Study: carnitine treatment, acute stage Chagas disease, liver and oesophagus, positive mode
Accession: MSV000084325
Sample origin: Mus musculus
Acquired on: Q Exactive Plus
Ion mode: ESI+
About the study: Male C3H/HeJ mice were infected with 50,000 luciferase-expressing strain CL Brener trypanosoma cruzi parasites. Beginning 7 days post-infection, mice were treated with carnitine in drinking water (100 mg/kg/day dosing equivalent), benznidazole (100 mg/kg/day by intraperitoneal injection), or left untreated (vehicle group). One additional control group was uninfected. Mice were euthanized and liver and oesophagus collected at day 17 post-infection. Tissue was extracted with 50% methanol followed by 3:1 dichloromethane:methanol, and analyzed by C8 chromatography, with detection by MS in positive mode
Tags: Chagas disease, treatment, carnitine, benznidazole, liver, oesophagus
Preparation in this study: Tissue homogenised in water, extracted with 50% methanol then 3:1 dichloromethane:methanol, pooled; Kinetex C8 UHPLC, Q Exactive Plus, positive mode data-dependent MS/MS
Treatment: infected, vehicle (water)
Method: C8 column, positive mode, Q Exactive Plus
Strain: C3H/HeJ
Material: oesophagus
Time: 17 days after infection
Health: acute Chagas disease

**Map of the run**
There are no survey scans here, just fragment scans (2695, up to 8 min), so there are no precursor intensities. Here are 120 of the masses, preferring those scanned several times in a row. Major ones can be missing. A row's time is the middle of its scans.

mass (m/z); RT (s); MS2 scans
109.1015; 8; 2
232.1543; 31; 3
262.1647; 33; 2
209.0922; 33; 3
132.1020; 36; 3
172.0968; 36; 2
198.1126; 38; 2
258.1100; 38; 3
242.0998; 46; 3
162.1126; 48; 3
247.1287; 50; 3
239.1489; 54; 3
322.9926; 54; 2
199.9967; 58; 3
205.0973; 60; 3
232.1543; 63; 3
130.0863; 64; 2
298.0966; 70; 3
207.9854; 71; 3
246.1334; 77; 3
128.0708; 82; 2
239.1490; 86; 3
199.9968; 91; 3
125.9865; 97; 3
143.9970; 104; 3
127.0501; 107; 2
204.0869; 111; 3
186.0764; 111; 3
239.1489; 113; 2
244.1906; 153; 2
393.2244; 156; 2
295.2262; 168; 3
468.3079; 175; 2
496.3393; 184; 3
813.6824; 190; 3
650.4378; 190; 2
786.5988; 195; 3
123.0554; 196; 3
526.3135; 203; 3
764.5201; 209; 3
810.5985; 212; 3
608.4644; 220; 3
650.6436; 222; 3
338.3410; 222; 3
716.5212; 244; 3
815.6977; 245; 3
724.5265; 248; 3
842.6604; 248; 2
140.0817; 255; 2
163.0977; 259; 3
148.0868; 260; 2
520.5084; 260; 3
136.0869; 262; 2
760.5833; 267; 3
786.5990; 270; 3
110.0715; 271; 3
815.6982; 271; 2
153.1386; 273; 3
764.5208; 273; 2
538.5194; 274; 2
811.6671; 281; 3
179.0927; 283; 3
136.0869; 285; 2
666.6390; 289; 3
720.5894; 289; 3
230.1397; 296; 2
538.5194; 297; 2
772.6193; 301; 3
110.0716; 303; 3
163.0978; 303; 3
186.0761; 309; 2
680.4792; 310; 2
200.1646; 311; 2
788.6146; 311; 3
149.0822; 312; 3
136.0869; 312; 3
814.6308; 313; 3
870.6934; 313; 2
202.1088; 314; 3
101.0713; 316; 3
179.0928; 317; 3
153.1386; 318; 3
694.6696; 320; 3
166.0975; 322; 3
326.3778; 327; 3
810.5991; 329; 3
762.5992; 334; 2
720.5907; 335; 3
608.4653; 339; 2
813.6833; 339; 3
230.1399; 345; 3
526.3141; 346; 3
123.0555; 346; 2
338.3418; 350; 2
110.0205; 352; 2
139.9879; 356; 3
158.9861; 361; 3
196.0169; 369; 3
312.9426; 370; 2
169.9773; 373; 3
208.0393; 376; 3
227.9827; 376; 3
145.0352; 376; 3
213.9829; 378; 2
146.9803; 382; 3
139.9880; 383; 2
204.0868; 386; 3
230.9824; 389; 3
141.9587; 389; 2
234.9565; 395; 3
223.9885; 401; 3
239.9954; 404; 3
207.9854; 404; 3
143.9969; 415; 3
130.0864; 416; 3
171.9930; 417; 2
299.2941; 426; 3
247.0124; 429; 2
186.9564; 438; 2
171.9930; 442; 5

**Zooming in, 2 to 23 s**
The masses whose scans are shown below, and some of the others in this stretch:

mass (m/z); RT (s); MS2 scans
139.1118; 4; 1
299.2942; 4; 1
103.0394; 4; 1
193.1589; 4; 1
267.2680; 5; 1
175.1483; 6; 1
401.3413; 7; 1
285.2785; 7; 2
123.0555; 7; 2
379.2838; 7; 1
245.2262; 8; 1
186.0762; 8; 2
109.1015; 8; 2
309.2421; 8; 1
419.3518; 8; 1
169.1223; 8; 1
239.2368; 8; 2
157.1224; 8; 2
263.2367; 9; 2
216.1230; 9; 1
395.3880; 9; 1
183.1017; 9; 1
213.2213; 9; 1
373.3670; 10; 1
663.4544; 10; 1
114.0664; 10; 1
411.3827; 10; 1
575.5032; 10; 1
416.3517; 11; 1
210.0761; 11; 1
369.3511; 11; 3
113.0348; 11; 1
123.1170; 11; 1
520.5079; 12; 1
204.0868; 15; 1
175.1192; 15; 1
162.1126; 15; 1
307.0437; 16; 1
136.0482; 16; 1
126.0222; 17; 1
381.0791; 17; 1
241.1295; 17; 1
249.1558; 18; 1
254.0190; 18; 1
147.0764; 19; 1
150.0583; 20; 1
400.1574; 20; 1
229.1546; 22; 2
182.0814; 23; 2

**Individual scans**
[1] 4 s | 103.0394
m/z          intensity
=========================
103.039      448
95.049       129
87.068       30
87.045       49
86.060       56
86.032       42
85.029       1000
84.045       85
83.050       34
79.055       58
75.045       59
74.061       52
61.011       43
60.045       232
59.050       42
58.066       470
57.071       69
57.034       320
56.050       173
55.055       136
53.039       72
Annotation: Composition C4H7O3+; not identified further.
Fragment ions: m/z 103.039 C4H7O3+ precursor; m/z 85.029 C4H5O2+; m/z 75.045 C3H7O2+; m/z 59.050 C3H7O+; m/z 57.034 C3H5O+

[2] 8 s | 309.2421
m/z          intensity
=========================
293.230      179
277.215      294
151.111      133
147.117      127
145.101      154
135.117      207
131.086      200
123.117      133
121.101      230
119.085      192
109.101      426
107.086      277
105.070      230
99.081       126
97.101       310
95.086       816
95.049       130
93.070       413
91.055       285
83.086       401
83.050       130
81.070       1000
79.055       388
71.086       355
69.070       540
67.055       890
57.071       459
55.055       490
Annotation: Composition C19H33O3+; not identified further. Likely class: Fatty Acyls.
Fragment ions: m/z 151.111 C10H15O+; m/z 147.117 C11H15+; m/z 145.101 C11H13+; m/z 135.117 C10H15+; m/z 131.086 C10H11+; m/z 123.117 C9H15+; m/z 121.101 C9H13+; m/z 119.085 C9H11+; m/z 109.101 C8H13+; m/z 107.086 C8H11+; m/z 105.070 C8H9+; m/z 99.081 C6H11O+; m/z 97.101 C7H13+; m/z 95.086 C7H11+; m/z 95.049 C6H7O+; m/z 93.070 C7H9+; m/z 91.055 C7H7+; m/z 83.086 C6H11+; m/z 83.050 C5H7O+; m/z 81.070 C6H9+; m/z 79.055 C6H7+; m/z 71.086 C5H11+; m/z 69.070 C5H9+; m/z 67.055 C5H7+; m/z 57.071 C4H9+; m/z 55.055 C4H7+

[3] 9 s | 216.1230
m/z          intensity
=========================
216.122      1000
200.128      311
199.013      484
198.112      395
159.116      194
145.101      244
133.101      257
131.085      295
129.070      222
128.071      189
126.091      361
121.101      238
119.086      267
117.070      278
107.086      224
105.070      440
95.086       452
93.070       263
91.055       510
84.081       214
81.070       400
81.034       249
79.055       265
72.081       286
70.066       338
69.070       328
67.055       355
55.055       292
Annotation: Best ion formula, uncertain: C10H18NO4+.
Fragment ions: m/z 216.122 C10H18NO4+ precursor; m/z 198.112 C10H16NO3+; m/z 128.071 C6H10NO2+; m/z 126.091 C7H12NO+; m/z 121.101 C9H13+; m/z 119.086 C9H11+; m/z 117.070 C9H9+; m/z 107.086 C8H11+; m/z 105.070 C8H9+; m/z 95.086 C7H11+; m/z 93.070 C7H9+; m/z 91.055 C7H7+; m/z 84.081 C5H10N+; m/z 81.070 C6H9+; m/z 81.034 C5H5O+; m/z 79.055 C6H7+; m/z 72.081 C4H10N+; m/z 70.066 C4H8N+; m/z 69.070 C5H9+; m/z 67.055 C5H7+; m/z 55.055 C4H7+

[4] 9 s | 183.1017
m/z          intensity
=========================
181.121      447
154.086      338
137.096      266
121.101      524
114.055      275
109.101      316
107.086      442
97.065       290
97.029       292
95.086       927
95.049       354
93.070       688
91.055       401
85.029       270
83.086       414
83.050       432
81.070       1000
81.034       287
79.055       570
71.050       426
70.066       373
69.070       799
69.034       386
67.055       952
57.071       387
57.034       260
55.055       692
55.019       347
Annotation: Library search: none. Formula: undetermined. Precursor loses CH2O2 to 137.096, C2H2O3 to 109.101. Fragments with one fitting formula: 121.101 C9H13+, 114.055 C5H8NO2+, 109.101 C8H13+, 107.086 C8H11+, 97.065 C6H9O+, 97.029 C5H5O2+, 95.086 C7H11+, 95.049 C6H7O+, 93.070 C7H9+, 91.055 C7H7+, 85.029 C4H5O2+, 83.086 C6H11+, 83.050 C5H7O+, 81.070 C6H9+, 81.034 C5H5O+, 79.055 C6H7+, 71.050 C4H7O+, 69.070 C5H9+, 69.034 C4H5O+, 67.055 C5H7+, 57.071 C4H9+, 57.034 C3H5O+, 55.055 C4H7+, 55.019 C3H3O+.

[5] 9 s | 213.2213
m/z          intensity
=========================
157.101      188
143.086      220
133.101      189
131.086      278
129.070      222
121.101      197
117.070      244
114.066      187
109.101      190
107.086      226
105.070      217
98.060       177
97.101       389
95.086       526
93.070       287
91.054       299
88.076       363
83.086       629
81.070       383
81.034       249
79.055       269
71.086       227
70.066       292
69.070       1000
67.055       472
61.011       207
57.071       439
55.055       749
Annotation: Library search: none. Formula: undetermined. Fragments with one fitting formula: 97.101 C7H13+, 83.086 C6H11+, 71.086 C5H11+, 69.070 C5H9+, 57.071 C4H9+, 55.055 C4H7+.

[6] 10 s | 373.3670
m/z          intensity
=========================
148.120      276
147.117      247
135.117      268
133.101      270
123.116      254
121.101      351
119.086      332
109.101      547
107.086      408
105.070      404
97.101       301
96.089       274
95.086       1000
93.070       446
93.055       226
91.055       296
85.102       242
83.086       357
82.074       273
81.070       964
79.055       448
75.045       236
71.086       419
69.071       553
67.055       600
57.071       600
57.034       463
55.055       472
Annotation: A weak lead: MG O-20:0, C23H48O3, [M+H]+.
Fragment ions: m/z 135.117 C10H15+; m/z 123.116 C9H15+; m/z 121.101 C9H13+; m/z 109.101 C8H13+; m/z 107.086 C8H11+; m/z 97.101 C7H13+; m/z 95.086 C7H11+; m/z 93.070 C7H9+; m/z 93.055 C3H9O3+; m/z 85.102 C6H13+; m/z 83.086 C6H11+; m/z 81.070 C6H9+; m/z 79.055 C6H7+; m/z 75.045 C3H7O2+; m/z 71.086 C5H11+; m/z 69.071 C5H9+; m/z 67.055 C5H7+; m/z 57.071 C4H9+; m/z 57.034 C3H5O+; m/z 55.055 C4H7+

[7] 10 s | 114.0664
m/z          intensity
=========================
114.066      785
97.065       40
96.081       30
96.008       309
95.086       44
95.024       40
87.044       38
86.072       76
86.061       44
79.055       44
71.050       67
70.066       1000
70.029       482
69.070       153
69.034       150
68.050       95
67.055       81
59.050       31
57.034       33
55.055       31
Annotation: C4H8N3O+; most likely C4H7N3O as [M+H]+. No structure assigned.

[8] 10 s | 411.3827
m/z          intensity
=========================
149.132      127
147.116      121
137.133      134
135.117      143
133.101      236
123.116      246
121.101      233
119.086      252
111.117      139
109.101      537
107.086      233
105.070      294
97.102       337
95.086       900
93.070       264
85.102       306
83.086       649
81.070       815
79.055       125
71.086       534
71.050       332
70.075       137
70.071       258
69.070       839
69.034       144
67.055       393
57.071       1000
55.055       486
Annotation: A weak lead: FA 26:1;O, C26H50O3, [M+H]+.
Fragment ions: m/z 149.132 C11H17+; m/z 147.116 C11H15+; m/z 137.133 C10H17+; m/z 135.117 C10H15+; m/z 133.101 C10H13+; m/z 123.116 C9H15+; m/z 121.101 C9H13+; m/z 119.086 C9H11+; m/z 111.117 C8H15+; m/z 109.101 C8H13+; m/z 107.086 C8H11+; m/z 105.070 C8H9+; m/z 97.102 C7H13+; m/z 95.086 C7H11+; m/z 93.070 C7H9+; m/z 85.102 C6H13+; m/z 83.086 C6H11+; m/z 81.070 C6H9+; m/z 79.055 C6H7+; m/z 71.086 C5H11+; m/z 71.050 C4H7O+; m/z 69.070 C5H9+; m/z 69.034 C4H5O+; m/z 67.055 C5H7+; m/z 57.071 C4H9+; m/z 55.055 C4H7+

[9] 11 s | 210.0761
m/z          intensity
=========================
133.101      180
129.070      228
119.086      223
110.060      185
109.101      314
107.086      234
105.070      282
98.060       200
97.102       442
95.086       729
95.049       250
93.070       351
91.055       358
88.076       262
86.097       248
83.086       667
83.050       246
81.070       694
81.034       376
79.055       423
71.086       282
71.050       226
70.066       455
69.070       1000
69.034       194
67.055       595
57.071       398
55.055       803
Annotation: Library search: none. Ranked ion formulas (unconfirmed): C10H12NO4+, score 0.88. Under C10H12NO4+: fragments: 119.086 C9H11+, 110.060 C6H8NO+, 107.086 C8H11+, 105.070 C8H9+, 98.060 C5H8NO+, 95.086 C7H11+, 95.049 C6H7O+, 93.070 C7H9+, 91.055 C7H7+, 83.050 C5H7O+, 81.070 C6H9+, 81.034 C5H5O+, 79.055 C6H7+, 71.050 C4H7O+, 70.066 C4H8N+, 69.070 C5H9+, 69.034 C4H5O+, 67.055 C5H7+, 57.071 C4H9+, 55.055 C4H7+. Precursor loses C5H7NO3 to 81.034.

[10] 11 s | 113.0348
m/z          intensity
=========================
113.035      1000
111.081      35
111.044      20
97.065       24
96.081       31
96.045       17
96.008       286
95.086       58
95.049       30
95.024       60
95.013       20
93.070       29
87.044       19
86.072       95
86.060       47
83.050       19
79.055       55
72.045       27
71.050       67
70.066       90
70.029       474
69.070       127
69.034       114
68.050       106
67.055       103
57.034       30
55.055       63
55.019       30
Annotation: Likely Uracil, O=c1cc[nH]c(=O)[nH]1 (C4H4N2O2, [M+H]+).

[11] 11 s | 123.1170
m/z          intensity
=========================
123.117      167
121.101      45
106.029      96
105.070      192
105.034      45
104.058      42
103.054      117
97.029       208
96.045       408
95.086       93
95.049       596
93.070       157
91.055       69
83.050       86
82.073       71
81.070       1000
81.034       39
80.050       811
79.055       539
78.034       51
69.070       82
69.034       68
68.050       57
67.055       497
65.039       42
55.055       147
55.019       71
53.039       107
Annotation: Composition C9H15+; not identified further.
Fragment ions: m/z 123.117 C9H15+ precursor; m/z 95.086 C7H11+; m/z 93.070 C7H9+; m/z 81.070 C6H9+; m/z 79.055 C6H7+; m/z 69.070 C5H9+; m/z 67.055 C5H7+; m/z 65.039 C5H5+; m/z 55.055 C4H7+; m/z 53.039 C4H5+

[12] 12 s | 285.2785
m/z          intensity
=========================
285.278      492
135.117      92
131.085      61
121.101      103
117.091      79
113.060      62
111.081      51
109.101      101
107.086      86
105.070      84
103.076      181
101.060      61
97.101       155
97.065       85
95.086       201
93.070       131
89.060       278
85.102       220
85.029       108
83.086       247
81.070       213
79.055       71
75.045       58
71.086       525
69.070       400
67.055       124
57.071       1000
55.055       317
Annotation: Tentatively stearic acid, CCCCCCCCCCCCCCCCCC(=O)O or a related isomer (C18H36O2, [M+H]+). Likely class: Fatty Acyls.
Fragment ions: m/z 285.278 C18H37O2+ precursor; m/z 135.117 C10H15+; m/z 121.101 C9H13+; m/z 117.091 C6H13O2+; m/z 111.081 C7H11O+; m/z 109.101 C8H13+; m/z 107.086 C8H11+; m/z 103.076 C5H11O2+; m/z 101.060 C5H9O2+; m/z 97.101 C7H13+; m/z 97.065 C6H9O+; m/z 95.086 C7H11+; m/z 93.070 C7H9+; m/z 85.102 C6H13+; m/z 83.086 C6H11+; m/z 81.070 C6H9+; m/z 79.055 C6H7+; m/z 75.045 C3H7O2+; m/z 71.086 C5H11+; m/z 69.070 C5H9+; m/z 67.055 C5H7+; m/z 57.071 C4H9+; m/z 55.055 C4H7+

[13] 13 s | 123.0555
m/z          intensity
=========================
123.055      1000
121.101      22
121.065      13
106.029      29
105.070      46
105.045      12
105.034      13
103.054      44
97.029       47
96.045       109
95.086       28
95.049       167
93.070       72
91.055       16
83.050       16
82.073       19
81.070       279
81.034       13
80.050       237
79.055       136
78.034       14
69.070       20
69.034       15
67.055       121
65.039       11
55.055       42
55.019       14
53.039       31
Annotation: Composition C6H7N2O+; not identified further.

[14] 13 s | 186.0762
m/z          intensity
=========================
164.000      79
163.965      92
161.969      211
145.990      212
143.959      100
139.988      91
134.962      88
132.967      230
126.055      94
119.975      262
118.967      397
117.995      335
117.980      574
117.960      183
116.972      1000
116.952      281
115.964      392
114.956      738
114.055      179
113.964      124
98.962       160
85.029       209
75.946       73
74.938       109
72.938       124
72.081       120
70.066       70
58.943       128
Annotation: Composition C8H12NO4+; not identified further. A better scan would help confirm this. Some main peaks are unassigned, so the spectrum may be mixed.

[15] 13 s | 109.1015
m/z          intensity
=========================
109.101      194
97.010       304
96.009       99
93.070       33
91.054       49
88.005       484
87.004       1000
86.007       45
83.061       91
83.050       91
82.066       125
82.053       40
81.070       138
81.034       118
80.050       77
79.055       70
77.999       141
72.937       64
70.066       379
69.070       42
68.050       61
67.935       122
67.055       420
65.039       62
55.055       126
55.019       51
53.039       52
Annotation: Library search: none. Formula: undetermined. Precursor loses C2H4 to 81.070, C3H6 to 67.055. Fragments with one fitting formula: 81.070 C6H9+, 79.055 C6H7+, 67.055 C5H7+, 65.039 C5H5+, 55.055 C4H7+, 53.039 C4H5+.

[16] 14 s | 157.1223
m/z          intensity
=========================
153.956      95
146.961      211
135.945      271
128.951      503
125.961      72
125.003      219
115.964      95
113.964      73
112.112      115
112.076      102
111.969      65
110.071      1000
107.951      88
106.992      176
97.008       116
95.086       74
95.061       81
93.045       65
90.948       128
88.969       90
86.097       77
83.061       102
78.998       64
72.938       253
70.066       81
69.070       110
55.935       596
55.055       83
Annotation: Composition C9H17O2+; not identified further. A better scan would help confirm this. Some main peaks are unassigned, so the spectrum may be mixed.

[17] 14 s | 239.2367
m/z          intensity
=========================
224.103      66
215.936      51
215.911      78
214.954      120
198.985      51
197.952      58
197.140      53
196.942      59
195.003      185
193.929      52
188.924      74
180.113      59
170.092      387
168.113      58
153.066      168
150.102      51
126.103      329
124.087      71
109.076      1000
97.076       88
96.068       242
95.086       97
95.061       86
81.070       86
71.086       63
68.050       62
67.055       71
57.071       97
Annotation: Composition C16H31O+; not identified further. A better scan would help confirm this. Some main peaks are unassigned, so the spectrum may be mixed.

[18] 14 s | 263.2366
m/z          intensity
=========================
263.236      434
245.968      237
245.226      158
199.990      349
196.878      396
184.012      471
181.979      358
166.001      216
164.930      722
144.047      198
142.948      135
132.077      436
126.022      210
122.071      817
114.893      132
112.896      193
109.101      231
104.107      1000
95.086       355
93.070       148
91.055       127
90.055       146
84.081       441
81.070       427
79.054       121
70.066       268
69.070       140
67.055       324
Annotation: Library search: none. Formula: undetermined. Fragments with one fitting formula: 109.101 C8H13+, 95.086 C7H11+, 93.070 C7H9+, 91.055 C7H7+, 81.070 C6H9+, 79.054 C6H7+, 69.070 C5H9+, 67.055 C5H7+.

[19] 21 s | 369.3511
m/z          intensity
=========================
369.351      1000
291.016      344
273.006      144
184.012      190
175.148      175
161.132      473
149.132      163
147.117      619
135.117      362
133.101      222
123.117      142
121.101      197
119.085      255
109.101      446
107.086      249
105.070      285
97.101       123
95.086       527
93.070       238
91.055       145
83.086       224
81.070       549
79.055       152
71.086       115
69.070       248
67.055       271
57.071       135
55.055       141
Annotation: Precursor ion composition C27H45+; no structure assigned.
Fragment ions: m/z 369.351 C27H45+ precursor; m/z 175.148 C13H19+; m/z 161.132 C12H17+; m/z 149.132 C11H17+; m/z 147.117 C11H15+; m/z 135.117 C10H15+; m/z 133.101 C10H13+; m/z 123.117 C9H15+; m/z 121.101 C9H13+; m/z 119.085 C9H11+; m/z 109.101 C8H13+; m/z 107.086 C8H11+; m/z 105.070 C8H9+; m/z 97.101 C7H13+; m/z 95.086 C7H11+; m/z 93.070 C7H9+; m/z 91.055 C7H7+; m/z 83.086 C6H11+; m/z 81.070 C6H9+; m/z 79.055 C6H7+; m/z 71.086 C5H11+; m/z 69.070 C5H9+; m/z 67.055 C5H7+; m/z 57.071 C4H9+; m/z 55.055 C4H7+

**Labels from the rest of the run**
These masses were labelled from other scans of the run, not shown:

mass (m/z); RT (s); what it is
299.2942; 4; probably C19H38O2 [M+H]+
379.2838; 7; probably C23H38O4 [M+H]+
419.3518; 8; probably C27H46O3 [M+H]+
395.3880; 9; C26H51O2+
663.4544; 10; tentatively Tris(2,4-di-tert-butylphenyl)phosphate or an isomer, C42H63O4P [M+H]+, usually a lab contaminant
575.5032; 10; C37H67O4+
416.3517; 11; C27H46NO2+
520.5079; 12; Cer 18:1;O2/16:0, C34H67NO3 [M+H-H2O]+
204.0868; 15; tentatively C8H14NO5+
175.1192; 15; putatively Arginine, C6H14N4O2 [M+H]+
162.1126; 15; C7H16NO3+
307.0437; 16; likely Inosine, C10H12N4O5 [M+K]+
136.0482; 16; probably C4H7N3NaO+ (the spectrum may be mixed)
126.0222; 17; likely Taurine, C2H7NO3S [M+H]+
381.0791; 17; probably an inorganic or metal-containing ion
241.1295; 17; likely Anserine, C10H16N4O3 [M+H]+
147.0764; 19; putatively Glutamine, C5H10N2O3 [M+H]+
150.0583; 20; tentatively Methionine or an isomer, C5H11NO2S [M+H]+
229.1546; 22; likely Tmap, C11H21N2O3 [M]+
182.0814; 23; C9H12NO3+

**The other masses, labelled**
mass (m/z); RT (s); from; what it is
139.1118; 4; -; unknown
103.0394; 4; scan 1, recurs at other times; C4H7O3+ (perhaps background, or a peak's tail)
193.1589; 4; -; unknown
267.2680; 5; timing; probably [M+H-H2O]+ of the molecule that gives 285.2785 (tentatively stearic acid or an isomer)
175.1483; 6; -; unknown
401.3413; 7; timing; probably [M+H-H2O]+ of the molecule that gives 419.3518 (C27H46O3)
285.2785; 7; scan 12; tentatively stearic acid or an isomer, C18H36O2 [M+H]+
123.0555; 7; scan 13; probably C6H7N2O+
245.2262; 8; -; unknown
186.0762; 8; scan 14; probably C8H12NO4+ (the spectrum may be mixed)
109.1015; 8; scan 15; unknown
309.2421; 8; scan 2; C19H33O3+
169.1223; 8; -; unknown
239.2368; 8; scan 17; probably C16H31O+ (the spectrum may be mixed)
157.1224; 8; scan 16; probably C9H17O2+ (the spectrum may be mixed)
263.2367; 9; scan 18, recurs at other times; unknown (perhaps background, or a peak's tail)
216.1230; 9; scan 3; tentatively C10H18NO4+
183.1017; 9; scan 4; unknown
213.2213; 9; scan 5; unknown
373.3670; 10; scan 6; tentatively MG O-20:0, C23H48O3 [M+H]+
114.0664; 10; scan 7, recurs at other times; probably C4H7N3O [M+H]+ (perhaps background, or a peak's tail)
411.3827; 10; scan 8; tentatively FA 26:1;O, C26H50O3 [M+H]+
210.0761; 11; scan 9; unknown
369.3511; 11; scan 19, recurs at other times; C27H45+ (perhaps background, or a peak's tail)
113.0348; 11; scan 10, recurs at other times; likely Uracil, C4H4N2O2 [M+H]+ (perhaps background, or a peak's tail)
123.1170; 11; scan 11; C9H15+
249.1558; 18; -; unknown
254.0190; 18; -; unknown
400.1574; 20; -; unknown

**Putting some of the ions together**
- At 7 s, 2 masses probably come from one molecule, tentatively stearic acid or an isomer (C18H36O2): 285.2785 [M+H]+ and 267.2680 [M+H-H2O]+.
- At 8 s, 2 masses probably come from one molecule, C27H46O3: 419.3518 [M+H]+ and 401.3413 [M+H-H2O]+.